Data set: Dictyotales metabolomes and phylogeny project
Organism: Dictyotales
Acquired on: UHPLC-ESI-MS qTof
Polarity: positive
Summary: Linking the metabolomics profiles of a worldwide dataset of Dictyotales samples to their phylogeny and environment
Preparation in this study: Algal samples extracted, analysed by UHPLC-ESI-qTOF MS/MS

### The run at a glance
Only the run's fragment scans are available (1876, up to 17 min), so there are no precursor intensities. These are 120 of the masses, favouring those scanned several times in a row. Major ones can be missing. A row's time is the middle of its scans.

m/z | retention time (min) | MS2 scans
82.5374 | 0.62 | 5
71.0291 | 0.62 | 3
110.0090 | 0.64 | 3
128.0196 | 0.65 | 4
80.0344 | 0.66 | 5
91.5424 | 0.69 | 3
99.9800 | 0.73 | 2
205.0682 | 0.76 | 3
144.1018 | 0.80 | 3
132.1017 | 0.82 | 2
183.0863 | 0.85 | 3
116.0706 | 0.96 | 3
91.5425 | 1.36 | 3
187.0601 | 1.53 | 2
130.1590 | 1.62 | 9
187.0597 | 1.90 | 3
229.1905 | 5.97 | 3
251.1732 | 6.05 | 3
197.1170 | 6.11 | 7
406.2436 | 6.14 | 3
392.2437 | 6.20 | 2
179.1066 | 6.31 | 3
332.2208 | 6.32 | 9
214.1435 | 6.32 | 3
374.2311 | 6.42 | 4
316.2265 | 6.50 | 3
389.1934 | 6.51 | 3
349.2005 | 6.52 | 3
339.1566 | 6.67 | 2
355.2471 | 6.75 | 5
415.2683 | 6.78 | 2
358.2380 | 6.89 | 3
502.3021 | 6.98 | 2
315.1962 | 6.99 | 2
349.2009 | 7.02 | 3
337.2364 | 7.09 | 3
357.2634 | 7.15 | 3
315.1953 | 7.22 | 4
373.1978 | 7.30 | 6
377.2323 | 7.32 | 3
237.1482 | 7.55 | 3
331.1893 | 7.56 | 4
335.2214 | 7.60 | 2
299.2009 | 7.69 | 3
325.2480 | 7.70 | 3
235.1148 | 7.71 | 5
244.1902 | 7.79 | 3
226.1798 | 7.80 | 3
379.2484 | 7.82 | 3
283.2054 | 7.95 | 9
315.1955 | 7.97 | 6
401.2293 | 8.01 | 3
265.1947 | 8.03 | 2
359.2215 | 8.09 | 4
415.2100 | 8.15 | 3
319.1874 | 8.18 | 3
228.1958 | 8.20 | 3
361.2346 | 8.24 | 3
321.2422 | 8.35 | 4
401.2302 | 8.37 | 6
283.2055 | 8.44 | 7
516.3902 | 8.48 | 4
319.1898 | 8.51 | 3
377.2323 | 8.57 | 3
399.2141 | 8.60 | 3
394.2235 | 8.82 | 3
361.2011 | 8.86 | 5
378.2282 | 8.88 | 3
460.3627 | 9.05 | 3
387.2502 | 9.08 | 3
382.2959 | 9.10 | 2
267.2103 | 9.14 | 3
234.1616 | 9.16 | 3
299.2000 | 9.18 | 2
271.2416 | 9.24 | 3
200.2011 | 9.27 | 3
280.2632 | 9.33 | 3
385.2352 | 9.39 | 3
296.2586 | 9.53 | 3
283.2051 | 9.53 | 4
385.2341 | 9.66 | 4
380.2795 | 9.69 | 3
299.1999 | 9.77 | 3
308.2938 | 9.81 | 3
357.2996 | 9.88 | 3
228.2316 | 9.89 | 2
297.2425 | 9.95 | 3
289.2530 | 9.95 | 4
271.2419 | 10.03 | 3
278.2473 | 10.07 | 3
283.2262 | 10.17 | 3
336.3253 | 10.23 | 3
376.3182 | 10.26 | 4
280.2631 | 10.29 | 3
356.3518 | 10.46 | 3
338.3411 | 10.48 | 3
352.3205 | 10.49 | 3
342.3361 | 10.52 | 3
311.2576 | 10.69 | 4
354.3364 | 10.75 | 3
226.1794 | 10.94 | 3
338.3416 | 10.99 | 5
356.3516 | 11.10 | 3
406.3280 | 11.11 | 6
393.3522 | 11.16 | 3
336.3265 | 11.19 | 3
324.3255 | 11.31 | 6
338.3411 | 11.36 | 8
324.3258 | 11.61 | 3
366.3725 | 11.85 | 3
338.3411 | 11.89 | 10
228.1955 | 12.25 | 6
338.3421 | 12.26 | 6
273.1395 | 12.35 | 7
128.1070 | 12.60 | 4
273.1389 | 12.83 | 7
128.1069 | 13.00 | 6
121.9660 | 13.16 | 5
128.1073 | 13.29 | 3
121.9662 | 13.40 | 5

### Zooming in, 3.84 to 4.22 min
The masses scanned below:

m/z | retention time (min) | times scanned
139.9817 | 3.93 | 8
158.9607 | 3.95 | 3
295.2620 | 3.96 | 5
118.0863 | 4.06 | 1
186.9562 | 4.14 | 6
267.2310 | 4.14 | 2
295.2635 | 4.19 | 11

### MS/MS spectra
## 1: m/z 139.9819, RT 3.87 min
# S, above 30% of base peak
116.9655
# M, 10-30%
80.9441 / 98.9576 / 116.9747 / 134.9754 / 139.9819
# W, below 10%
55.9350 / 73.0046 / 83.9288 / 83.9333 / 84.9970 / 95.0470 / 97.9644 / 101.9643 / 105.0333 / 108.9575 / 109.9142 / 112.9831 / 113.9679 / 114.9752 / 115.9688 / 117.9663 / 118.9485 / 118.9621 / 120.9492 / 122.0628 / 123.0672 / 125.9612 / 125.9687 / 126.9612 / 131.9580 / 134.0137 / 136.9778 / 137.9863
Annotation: Reads as inorganic or metal-containing ion. (p = 0.65)

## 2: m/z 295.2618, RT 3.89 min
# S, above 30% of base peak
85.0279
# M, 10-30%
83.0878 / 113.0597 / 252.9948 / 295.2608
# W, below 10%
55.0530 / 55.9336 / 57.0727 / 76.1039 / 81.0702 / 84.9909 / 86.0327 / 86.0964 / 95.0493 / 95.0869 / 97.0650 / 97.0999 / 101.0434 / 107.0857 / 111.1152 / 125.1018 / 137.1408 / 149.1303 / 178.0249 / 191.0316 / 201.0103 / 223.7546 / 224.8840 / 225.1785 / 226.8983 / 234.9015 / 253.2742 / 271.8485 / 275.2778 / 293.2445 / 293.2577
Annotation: Best ion formula, uncertain: C19H35O2+. (p = 0.75).
Fragment ions:
- 81.0702 C6H9+
- 85.0279 C4H5O2+
- 95.0493 C6H7O+
- 97.0650 C6H9O+ (loss of C13H26O)
- 107.0857 C8H11+ (loss of C11H24O2)
- 113.0597 C6H9O2+ (loss of C13H26)
Candidates for C19H34O2 [M+H]+, with the chance of each:
- 6-methyl-2-tridecyl-2,3-dihydropyran-4-one, CCCCCCCCCCCCCC1CC(=O)C=C(C)O1: 0.14
- CC(=CCO)CCC1C(O)CCC2C(C)(C)CCCC12C: 0.03
- not listed: 0.83

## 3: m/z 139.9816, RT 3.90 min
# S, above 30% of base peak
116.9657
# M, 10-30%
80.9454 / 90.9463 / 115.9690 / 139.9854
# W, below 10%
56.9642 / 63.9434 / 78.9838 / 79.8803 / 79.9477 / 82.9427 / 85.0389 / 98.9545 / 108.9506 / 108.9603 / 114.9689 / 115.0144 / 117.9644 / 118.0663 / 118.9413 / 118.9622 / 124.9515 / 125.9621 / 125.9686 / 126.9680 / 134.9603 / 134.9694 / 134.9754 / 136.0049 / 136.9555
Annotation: Reads as inorganic or metal-containing ion. (p = 0.65)

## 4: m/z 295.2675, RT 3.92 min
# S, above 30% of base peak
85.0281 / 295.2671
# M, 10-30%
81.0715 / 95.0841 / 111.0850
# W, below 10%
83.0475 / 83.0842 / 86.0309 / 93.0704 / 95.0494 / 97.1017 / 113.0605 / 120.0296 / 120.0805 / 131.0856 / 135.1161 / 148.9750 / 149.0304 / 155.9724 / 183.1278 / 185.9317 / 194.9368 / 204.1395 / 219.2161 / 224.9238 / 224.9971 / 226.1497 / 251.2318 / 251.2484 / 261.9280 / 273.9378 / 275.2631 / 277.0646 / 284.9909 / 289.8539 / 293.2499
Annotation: By mass alone: 95.0494 C6H7O+, 85.0281 C4H5O2+.

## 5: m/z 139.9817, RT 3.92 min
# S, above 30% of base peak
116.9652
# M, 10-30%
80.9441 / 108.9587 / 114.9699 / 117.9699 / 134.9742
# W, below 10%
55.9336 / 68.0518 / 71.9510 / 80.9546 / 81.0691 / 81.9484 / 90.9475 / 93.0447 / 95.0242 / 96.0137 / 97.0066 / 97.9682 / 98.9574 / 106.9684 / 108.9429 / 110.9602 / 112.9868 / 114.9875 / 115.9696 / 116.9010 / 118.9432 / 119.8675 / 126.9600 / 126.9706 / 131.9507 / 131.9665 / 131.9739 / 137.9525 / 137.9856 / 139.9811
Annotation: Reads as inorganic or metal-containing ion. (p = 0.65)

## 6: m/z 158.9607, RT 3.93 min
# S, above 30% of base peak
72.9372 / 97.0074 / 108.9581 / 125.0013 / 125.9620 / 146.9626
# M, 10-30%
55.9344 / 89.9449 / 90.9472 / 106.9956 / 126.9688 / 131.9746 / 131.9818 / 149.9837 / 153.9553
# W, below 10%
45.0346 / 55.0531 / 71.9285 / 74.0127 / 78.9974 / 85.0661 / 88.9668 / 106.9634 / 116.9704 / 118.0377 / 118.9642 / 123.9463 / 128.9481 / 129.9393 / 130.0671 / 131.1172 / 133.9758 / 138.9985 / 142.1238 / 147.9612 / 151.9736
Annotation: Reads as inorganic or metal-containing ion. (p = 0.80)

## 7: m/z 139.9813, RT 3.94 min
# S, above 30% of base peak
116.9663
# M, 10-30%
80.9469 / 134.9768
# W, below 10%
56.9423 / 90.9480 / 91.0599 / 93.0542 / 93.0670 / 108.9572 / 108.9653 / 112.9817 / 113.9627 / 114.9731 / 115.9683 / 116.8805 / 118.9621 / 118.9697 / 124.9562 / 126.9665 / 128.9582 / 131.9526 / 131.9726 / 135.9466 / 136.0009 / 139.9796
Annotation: Reads as inorganic or metal-containing ion. (p = 0.65)

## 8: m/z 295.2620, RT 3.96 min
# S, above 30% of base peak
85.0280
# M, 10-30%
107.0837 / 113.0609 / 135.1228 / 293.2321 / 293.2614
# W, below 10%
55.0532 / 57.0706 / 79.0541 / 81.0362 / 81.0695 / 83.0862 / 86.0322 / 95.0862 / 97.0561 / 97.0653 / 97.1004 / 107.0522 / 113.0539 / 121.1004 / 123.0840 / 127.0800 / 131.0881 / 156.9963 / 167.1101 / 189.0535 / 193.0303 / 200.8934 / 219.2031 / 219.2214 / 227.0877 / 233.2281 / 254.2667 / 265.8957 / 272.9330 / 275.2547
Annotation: Best ion formula, uncertain: C19H35O2+. (p = 0.82).
Fragment ions:
- 57.0706 C4H9+
- 81.0695 C6H9+
- 85.0280 C4H5O2+
- 95.0862 C7H11+
- 97.0653 C6H9O+ (loss of C13H26O)
- 121.1004 C9H13+ (loss of C10H22O2)

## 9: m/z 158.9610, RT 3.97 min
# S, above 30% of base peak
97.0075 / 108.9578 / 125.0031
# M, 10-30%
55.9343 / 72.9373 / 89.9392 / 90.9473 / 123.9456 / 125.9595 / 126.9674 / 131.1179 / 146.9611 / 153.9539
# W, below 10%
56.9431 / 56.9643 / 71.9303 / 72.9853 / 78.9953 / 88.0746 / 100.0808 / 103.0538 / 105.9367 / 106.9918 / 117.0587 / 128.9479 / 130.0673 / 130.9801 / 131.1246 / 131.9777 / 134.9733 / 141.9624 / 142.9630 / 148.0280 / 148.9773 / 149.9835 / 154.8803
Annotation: Reads as inorganic or metal-containing ion. (p = 0.80)

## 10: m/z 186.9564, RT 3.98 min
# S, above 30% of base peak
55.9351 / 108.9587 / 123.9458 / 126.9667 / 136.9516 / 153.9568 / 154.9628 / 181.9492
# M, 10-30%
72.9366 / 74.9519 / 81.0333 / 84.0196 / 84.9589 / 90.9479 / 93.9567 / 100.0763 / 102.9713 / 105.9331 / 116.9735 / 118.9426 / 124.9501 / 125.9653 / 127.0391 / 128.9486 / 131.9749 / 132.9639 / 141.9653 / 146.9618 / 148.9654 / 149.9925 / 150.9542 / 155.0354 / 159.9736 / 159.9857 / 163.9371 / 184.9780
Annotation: Reads as inorganic or metal-containing ion. (p = 0.80)

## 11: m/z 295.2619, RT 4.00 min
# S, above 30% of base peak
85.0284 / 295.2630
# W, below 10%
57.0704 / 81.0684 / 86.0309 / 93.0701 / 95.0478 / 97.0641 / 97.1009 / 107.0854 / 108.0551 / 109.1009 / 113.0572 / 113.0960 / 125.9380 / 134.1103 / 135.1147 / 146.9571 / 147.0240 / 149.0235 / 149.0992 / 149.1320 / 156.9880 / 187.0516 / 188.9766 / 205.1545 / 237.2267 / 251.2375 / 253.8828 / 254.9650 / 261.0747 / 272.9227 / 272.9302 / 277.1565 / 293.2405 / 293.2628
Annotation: The ion is C19H35O2+. (p = 0.92).
Fragment ions:
- 85.0284 C4H5O2+
- 93.0701 C7H9+
- 97.0641 C6H9O+ (loss of C13H26O)
- 97.1009 C7H13+ (loss of C12H22O2)
- 109.1009 C8H13+ (loss of C11H22O2)
- 149.1320 C11H17+ (loss of C8H18O2)
- 251.2375 C17H31O+ (loss of C2H4O)
- 295.2630 precursor

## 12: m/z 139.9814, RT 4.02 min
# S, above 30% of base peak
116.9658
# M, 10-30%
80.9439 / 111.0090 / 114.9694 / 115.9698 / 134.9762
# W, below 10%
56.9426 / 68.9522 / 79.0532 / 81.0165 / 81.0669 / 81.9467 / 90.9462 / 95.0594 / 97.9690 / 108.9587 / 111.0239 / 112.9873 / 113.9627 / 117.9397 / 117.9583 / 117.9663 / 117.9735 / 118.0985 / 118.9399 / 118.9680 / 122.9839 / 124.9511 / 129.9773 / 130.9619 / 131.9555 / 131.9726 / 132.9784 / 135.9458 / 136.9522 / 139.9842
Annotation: Reads as inorganic or metal-containing ion. (p = 0.65)

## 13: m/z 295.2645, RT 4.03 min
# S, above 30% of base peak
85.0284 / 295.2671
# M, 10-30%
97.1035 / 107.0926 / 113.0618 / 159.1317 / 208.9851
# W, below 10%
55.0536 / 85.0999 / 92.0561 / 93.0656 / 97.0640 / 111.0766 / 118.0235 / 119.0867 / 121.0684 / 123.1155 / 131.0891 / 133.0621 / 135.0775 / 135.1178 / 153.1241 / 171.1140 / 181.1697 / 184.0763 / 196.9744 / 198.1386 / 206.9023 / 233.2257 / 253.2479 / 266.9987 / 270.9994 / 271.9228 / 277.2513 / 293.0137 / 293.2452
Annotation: Best ion formula, uncertain: C19H35O2+. This scan alone may not settle the call. (p = 0.90).
Fragment ions:
- 55.0536 C4H7+
- 85.0284 C4H5O2+
- 97.0640 C6H9O+ (loss of C13H26O)
- 135.1178 C10H15+ (loss of C9H20O2)
- 233.2257 C17H29+ (loss of C2H6O2)
- 277.2513 C19H33O+ (loss of H2O)

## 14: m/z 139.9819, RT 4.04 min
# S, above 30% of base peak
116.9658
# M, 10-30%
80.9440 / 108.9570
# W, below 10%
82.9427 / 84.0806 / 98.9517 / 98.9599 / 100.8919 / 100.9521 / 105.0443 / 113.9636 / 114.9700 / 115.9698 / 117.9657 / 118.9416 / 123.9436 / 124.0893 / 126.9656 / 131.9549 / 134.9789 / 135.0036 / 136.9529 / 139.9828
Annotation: Reads as inorganic or metal-containing ion. (p = 0.65)

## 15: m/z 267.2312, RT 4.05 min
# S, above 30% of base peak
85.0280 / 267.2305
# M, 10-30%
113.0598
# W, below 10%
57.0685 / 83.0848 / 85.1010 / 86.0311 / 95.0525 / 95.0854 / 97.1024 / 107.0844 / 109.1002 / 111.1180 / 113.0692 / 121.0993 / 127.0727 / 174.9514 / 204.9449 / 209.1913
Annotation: Best ion formula, uncertain: C17H31O2+. This scan alone may not settle the call. (p = 0.85).
Fragment ions:
- 85.0280 C4H5O2+ (loss of C13H26)
- 95.0854 C7H11+ (loss of C10H20O2)
- 113.0598 C6H9O2+ (loss of C11H22)
- 267.2305 precursor
Candidates for C17H30O2 [M+H]+, with the chance of each:
- Hydroprene, CCOC(=O)C=C(C)C=CCC(C)CCCC(C)C: 0.24
- not listed: 0.76

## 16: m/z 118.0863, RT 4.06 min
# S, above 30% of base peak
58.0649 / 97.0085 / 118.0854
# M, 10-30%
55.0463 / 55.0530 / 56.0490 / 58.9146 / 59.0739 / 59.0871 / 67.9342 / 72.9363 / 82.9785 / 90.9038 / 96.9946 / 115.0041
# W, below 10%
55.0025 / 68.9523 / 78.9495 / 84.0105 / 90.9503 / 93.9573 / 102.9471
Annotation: The ion is C5H12NO2+.

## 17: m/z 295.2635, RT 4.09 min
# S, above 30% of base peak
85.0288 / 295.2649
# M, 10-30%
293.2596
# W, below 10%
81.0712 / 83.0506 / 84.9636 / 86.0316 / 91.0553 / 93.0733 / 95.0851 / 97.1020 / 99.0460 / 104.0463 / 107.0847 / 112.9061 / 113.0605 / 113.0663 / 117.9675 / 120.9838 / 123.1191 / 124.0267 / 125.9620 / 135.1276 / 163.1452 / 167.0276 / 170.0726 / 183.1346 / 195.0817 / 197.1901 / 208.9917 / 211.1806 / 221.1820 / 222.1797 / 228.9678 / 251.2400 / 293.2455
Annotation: Best ion formula, uncertain: C19H35O2+. (p = 0.60).
Fragment ions:
- 85.0288 C4H5O2+
- 95.0851 C7H11+
- 97.1020 C7H13+ (loss of C12H22O2)
- 107.0847 C8H11+ (loss of C11H24O2)
- 113.0605 C6H9O2+ (loss of C13H26)
- 197.1901 C13H25O+ (loss of C6H10O)

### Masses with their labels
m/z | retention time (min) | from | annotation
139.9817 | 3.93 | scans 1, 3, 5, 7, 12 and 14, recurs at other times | probably an inorganic or metal-containing ion (perhaps background, or a peak's tail)
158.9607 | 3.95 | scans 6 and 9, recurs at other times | probably an inorganic or metal-containing ion (perhaps background, or a peak's tail)
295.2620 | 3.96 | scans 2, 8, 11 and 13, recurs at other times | tentatively C19H35O2+ (perhaps background, or a peak's tail)
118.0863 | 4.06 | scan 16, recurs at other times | probably C5H12NO2+ (perhaps background, or a peak's tail)
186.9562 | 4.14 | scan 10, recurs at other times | probably an inorganic or metal-containing ion (perhaps background, or a peak's tail)
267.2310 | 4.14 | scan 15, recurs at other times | tentatively C17H31O2+ (perhaps background, or a peak's tail)
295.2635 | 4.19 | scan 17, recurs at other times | tentatively C19H35O2+ (perhaps background, or a peak's tail)